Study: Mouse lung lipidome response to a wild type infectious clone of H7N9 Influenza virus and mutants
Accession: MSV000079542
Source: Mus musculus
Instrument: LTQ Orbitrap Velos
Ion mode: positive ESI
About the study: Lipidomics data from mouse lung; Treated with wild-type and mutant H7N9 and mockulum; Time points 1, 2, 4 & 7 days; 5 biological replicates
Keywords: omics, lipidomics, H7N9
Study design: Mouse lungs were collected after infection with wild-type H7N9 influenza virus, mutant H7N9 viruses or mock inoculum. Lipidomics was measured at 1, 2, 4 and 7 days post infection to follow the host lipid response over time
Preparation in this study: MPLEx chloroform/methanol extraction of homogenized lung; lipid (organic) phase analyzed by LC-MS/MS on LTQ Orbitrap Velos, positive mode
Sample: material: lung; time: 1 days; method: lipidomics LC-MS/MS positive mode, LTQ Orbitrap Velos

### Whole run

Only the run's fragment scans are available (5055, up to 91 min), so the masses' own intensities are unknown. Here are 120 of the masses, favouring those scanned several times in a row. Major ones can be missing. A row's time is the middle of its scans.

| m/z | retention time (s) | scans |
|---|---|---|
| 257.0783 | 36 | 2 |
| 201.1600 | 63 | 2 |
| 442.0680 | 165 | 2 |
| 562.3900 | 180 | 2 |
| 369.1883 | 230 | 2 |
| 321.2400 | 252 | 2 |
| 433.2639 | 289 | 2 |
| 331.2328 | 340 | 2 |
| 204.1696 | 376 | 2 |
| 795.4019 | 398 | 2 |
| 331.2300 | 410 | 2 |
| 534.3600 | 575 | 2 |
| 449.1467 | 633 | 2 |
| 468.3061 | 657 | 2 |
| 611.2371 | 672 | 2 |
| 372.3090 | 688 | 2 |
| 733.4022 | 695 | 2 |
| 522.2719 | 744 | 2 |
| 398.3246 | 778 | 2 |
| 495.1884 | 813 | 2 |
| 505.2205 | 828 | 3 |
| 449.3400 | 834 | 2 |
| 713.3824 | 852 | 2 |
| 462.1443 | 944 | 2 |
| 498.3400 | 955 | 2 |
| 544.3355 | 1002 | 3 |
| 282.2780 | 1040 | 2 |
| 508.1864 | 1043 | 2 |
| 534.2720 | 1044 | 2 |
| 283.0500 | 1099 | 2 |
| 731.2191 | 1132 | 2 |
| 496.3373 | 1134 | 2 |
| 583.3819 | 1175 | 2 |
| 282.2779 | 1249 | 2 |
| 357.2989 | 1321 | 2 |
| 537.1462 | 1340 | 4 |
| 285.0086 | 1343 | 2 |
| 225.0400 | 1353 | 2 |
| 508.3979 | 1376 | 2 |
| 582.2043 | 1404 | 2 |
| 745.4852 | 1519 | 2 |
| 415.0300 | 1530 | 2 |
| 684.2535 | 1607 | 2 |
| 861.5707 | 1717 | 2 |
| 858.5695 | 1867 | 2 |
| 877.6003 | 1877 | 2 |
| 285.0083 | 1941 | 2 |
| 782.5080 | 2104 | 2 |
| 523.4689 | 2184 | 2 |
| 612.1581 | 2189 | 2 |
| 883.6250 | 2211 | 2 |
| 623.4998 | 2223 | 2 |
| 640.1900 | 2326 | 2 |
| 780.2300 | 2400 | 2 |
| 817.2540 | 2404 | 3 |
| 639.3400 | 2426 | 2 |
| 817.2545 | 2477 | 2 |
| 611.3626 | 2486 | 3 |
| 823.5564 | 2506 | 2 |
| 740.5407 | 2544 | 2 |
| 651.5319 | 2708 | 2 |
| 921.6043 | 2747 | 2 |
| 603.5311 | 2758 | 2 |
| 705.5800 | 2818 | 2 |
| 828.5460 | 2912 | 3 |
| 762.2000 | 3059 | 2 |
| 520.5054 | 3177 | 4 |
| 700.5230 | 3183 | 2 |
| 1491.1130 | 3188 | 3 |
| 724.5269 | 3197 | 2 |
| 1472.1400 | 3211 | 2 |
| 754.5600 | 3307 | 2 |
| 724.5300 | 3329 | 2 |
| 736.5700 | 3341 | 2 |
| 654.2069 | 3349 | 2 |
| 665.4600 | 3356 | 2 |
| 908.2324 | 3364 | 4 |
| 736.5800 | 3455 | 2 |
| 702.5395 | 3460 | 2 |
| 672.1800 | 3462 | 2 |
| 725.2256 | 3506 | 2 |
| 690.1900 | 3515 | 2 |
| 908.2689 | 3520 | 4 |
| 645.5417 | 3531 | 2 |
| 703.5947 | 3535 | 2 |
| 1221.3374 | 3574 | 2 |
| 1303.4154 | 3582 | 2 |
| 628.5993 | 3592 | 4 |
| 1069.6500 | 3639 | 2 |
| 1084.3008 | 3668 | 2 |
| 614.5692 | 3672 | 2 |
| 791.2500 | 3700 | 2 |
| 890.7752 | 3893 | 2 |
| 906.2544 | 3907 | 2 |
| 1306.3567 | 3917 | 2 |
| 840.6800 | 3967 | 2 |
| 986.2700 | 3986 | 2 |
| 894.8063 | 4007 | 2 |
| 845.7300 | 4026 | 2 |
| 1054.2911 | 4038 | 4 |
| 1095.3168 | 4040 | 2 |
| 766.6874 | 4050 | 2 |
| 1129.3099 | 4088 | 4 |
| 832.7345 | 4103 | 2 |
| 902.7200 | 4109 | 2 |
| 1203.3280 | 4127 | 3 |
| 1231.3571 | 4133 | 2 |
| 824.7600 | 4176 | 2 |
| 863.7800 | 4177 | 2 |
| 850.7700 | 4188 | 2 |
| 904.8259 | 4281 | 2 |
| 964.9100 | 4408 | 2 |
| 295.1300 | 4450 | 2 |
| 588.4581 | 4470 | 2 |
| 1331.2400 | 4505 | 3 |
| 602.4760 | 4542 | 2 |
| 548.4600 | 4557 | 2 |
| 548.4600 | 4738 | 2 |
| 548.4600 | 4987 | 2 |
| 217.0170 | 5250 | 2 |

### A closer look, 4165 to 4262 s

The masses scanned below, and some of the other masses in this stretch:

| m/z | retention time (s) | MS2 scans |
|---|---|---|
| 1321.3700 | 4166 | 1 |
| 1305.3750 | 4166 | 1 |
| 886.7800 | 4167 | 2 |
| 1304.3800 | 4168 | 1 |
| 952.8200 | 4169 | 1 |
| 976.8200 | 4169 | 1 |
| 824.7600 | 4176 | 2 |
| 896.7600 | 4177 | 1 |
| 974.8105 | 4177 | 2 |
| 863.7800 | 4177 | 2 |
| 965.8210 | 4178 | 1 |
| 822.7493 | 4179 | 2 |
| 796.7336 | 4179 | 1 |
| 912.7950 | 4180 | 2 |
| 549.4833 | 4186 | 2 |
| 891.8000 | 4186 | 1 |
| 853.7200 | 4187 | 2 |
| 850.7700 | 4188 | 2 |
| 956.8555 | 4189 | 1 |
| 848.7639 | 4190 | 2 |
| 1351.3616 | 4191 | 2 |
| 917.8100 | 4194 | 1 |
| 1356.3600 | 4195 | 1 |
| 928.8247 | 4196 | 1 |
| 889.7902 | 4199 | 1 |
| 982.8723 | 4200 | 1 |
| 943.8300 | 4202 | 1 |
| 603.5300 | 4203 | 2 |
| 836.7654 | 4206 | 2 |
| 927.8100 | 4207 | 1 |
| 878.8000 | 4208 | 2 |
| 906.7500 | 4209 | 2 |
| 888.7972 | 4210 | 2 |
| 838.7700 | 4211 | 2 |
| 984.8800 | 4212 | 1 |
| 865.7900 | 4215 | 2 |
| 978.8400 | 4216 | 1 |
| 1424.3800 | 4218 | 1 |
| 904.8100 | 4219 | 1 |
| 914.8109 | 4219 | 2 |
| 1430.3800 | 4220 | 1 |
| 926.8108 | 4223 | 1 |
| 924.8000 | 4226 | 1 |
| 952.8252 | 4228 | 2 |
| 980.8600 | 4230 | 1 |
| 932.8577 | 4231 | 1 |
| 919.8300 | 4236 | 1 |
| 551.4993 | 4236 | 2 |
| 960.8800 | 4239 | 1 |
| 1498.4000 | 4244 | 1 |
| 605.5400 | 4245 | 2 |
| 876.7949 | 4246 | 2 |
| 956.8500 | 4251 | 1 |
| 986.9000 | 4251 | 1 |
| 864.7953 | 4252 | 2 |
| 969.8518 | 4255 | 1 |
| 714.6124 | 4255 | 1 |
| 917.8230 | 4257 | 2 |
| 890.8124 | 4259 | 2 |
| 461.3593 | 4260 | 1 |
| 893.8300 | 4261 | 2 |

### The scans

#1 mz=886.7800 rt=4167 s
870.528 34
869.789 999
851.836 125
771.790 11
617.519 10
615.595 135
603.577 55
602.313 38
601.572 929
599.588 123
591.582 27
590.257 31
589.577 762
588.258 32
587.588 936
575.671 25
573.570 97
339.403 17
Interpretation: Composition C56H104NO6+; not identified further. This scan alone may not settle the call.

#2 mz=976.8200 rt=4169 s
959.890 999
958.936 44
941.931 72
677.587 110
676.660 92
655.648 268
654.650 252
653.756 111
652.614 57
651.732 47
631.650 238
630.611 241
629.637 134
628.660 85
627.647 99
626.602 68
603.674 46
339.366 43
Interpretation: Tentative composition C61H111NNaO6+. Another ion of the same compound would help confirm this.

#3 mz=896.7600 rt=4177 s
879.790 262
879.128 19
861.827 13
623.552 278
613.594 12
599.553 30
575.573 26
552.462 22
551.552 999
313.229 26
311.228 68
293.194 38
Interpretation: Tentative composition C57H102NO6+.
Peak formulas, by exact mass:
  551.552 C40H71+

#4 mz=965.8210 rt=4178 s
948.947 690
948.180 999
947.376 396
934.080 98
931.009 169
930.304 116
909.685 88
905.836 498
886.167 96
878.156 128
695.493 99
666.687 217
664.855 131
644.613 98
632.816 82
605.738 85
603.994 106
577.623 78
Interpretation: Tentative composition C61H109N2O6+. Another ion of the same compound would help confirm this.

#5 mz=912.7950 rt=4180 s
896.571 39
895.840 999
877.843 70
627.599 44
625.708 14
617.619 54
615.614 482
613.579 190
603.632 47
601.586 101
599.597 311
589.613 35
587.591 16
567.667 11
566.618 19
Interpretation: Tentative composition C58H106NO6+.

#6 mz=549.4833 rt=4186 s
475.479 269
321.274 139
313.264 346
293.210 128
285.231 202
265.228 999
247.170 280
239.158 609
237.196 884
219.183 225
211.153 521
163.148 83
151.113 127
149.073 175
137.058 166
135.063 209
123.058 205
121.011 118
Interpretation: Composition C35H65O4+; not identified further. This scan alone may not settle the call. Some main peaks are unassigned, so the spectrum may be mixed.

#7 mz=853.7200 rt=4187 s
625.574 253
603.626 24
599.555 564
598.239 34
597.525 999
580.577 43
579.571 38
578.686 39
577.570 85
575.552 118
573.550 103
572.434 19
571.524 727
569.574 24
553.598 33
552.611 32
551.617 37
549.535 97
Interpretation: Composition C53H98NaO6+; not identified further. This scan alone may not settle the call.

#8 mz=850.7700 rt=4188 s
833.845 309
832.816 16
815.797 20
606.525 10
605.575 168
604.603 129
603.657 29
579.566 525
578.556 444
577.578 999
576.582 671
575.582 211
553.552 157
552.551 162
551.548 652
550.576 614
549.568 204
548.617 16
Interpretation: Tentative composition C53H102NO6+. What was isolated is the M+2 isotope of that ion.

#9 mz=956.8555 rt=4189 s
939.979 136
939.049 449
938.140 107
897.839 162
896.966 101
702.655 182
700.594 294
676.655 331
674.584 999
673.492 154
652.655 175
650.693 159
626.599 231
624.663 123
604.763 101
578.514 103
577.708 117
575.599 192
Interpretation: Tentative composition C61H114NO6+. (p = 0.77).
Peak formulas, by exact mass:
  702.655 C42H88NO6+
  700.594 C45H80O5+•
  676.655 C44H86NO3+
  674.584 C43H78O5+•
  652.655 C42H86NO3+
  626.599 C43H78O2+•
  624.663 C41H86NO2+
  578.514 C36H68NO4+

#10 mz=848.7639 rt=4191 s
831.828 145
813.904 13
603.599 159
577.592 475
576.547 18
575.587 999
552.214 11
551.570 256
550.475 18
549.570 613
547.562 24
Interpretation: Composition C53H102NO6+; not identified further. This scan alone may not settle the call.

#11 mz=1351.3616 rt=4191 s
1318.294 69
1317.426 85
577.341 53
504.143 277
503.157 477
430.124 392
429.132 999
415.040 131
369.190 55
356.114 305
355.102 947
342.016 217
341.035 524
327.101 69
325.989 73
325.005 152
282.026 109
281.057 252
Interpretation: Reads as siloxane background ion. This scan alone may not settle the call. (p = 0.93)

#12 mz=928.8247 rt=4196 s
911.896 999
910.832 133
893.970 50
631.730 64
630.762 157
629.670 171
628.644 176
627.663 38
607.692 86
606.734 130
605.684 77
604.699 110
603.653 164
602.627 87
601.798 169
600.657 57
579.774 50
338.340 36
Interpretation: Tentative composition C59H110NO6+. Some main peaks are unassigned, so the spectrum may be mixed.

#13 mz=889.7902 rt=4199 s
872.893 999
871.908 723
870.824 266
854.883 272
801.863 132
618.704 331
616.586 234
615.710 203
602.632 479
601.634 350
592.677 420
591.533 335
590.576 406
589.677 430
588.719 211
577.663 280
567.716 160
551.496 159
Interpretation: Tentative composition C55H105N2O6+. Another ion of the same compound would help confirm this.

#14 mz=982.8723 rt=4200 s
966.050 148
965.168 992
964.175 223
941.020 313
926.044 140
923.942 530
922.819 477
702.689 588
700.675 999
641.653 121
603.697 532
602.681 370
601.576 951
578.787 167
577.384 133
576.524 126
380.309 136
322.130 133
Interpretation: Tentative composition C63H116NO6+.

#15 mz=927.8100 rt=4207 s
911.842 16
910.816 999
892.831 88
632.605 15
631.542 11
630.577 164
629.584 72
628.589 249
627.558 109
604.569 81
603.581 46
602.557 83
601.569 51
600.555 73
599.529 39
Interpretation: Tentative composition C59H108NO6+. What was isolated is the M+1 isotope of that ion.

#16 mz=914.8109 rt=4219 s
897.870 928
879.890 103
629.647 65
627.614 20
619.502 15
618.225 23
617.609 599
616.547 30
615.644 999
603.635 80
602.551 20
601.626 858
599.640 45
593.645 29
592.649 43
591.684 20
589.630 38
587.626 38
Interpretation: Composition C58H108NO6+; not identified further. (p = 0.95).
Peak formulas, by exact mass:
  615.644 C43H83O+
  601.626 C42H81O+

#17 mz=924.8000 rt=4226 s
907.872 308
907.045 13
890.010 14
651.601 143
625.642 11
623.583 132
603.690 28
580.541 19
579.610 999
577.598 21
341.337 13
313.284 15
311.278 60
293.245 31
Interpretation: Tentative composition C59H106NO6+.

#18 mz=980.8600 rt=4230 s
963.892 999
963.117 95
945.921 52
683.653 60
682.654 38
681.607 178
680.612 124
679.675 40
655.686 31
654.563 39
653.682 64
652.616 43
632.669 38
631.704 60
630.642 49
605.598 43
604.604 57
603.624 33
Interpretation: Tentative composition C63H114NO6+. Some main peaks are unassigned, so the spectrum may be mixed.

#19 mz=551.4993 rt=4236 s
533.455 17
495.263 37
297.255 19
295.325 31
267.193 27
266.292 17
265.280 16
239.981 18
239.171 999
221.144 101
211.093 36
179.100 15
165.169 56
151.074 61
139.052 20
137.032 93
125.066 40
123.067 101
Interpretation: Composition C35H67O4+; not identified further. This scan alone may not settle the call.

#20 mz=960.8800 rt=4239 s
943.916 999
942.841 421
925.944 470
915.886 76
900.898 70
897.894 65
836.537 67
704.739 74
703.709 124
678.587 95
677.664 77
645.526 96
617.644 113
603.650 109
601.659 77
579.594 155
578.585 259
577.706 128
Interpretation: Tentative composition C61H116NO6+. What was isolated is the M+2 isotope of that ion.

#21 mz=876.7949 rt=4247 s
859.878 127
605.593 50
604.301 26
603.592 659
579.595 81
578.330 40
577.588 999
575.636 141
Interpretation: Composition C55H106NO6+; not identified further. (p = 0.98). Likely class: Glycerolipids. This scan alone may not settle the call.
Peak formulas, by exact mass:
  577.588 C39H77O2+

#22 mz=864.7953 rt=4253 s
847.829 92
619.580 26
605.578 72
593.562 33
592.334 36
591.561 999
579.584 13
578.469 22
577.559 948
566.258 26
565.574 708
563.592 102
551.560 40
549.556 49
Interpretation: Composition C54H106NO6+; not identified further. This scan alone may not settle the call.

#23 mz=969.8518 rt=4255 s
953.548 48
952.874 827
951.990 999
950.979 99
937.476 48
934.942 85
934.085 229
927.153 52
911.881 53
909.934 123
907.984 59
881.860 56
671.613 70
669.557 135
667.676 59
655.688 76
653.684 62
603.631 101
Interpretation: Tentative composition C61H113N2O6+. Another ion of the same compound would help confirm this. Some main peaks are unassigned, so the spectrum may be mixed.

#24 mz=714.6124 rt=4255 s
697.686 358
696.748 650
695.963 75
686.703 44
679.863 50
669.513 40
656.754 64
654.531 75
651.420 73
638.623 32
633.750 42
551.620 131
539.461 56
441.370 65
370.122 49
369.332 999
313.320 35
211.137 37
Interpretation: Tentative composition C49H80NO2+. This scan alone may not settle the call.

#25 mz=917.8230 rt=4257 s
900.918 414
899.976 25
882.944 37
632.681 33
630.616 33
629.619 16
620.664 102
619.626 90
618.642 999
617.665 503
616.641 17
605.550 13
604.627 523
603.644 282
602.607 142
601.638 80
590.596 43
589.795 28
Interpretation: Tentative composition C57H109N2O6+. Another ion of the same compound would help confirm this. (p = 0.78).
Peak formulas, by exact mass:
  617.665 C42H85N2+
  603.644 C42H83O+
  601.638 C41H81N2+

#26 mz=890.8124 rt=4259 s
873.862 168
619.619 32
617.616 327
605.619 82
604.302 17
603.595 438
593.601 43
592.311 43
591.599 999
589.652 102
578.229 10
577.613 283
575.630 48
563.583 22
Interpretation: Tentative composition C56H108NO6+. This scan alone may not settle the call.

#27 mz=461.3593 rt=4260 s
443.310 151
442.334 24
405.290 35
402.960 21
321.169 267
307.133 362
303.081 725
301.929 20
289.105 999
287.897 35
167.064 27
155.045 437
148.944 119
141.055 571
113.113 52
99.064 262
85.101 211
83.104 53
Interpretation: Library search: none. Formula: undetermined. Small ions: 155.045 C6H7N2O3+, 141.055 C7H9O3+, 85.101 C6H13+.

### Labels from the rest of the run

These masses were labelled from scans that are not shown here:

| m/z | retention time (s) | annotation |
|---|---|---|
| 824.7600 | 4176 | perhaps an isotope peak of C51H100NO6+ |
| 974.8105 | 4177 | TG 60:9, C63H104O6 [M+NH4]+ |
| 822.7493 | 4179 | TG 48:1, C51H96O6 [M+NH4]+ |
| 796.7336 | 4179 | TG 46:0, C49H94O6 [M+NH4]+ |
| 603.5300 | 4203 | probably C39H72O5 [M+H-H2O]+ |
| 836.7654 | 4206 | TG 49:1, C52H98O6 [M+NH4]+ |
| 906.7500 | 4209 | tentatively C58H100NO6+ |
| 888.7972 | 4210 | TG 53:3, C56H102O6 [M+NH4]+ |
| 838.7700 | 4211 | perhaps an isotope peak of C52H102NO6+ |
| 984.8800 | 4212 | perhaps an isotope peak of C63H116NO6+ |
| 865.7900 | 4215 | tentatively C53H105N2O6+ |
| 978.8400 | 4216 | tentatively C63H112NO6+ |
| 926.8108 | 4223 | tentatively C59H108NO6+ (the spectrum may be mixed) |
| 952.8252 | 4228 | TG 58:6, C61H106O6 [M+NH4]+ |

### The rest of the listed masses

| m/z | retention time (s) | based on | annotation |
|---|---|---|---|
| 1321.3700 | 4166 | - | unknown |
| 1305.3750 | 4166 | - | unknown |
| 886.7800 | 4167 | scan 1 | probably C56H104NO6+ |
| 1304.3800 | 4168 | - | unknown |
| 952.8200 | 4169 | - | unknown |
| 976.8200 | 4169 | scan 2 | tentatively C61H111NNaO6+ |
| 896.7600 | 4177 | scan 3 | tentatively C57H102NO6+ |
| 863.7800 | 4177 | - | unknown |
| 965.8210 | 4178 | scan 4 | tentatively C61H109N2O6+ |
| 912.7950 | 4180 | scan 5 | tentatively C58H106NO6+ |
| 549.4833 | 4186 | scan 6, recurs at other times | probably C35H65O4+ (the spectrum may be mixed) (perhaps background, or a peak's tail) |
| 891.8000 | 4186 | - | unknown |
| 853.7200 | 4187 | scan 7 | probably C53H98NaO6+ |
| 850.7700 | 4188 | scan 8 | perhaps an isotope peak of C53H102NO6+ |
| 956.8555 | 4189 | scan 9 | tentatively C61H114NO6+ |
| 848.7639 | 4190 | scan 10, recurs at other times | probably C53H102NO6+ (perhaps background, or a peak's tail) |
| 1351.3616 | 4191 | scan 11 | probably a siloxane background ion |
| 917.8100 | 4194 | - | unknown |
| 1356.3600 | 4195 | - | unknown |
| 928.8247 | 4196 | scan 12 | tentatively C59H110NO6+ (the spectrum may be mixed) |
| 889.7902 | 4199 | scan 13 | tentatively C55H105N2O6+ |
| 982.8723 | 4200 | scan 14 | tentatively C63H116NO6+ |
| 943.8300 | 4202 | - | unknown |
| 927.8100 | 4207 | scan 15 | perhaps an isotope peak of C59H108NO6+ |
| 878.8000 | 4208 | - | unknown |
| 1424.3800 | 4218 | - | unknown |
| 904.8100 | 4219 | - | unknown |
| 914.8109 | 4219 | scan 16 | C58H108NO6+ |
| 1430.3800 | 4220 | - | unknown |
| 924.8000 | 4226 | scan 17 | tentatively C59H106NO6+ |
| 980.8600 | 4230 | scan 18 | tentatively C63H114NO6+ (the spectrum may be mixed) |
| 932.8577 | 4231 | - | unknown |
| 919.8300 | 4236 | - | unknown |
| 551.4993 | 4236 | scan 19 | probably C35H67O4+ |
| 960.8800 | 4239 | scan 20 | perhaps an isotope peak of C61H116NO6+ |
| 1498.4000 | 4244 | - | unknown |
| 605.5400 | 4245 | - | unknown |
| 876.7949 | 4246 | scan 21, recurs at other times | probably C55H106NO6+ (perhaps background, or a peak's tail) |
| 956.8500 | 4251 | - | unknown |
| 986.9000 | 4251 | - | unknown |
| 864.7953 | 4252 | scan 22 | probably C54H106NO6+ |
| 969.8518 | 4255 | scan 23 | tentatively C61H113N2O6+ (the spectrum may be mixed) |
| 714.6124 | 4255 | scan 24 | tentatively C49H80NO2+ |
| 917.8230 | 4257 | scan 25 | tentatively C57H109N2O6+ |
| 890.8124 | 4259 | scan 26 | tentatively C56H108NO6+ |
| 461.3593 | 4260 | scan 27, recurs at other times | unknown (perhaps background, or a peak's tail) |
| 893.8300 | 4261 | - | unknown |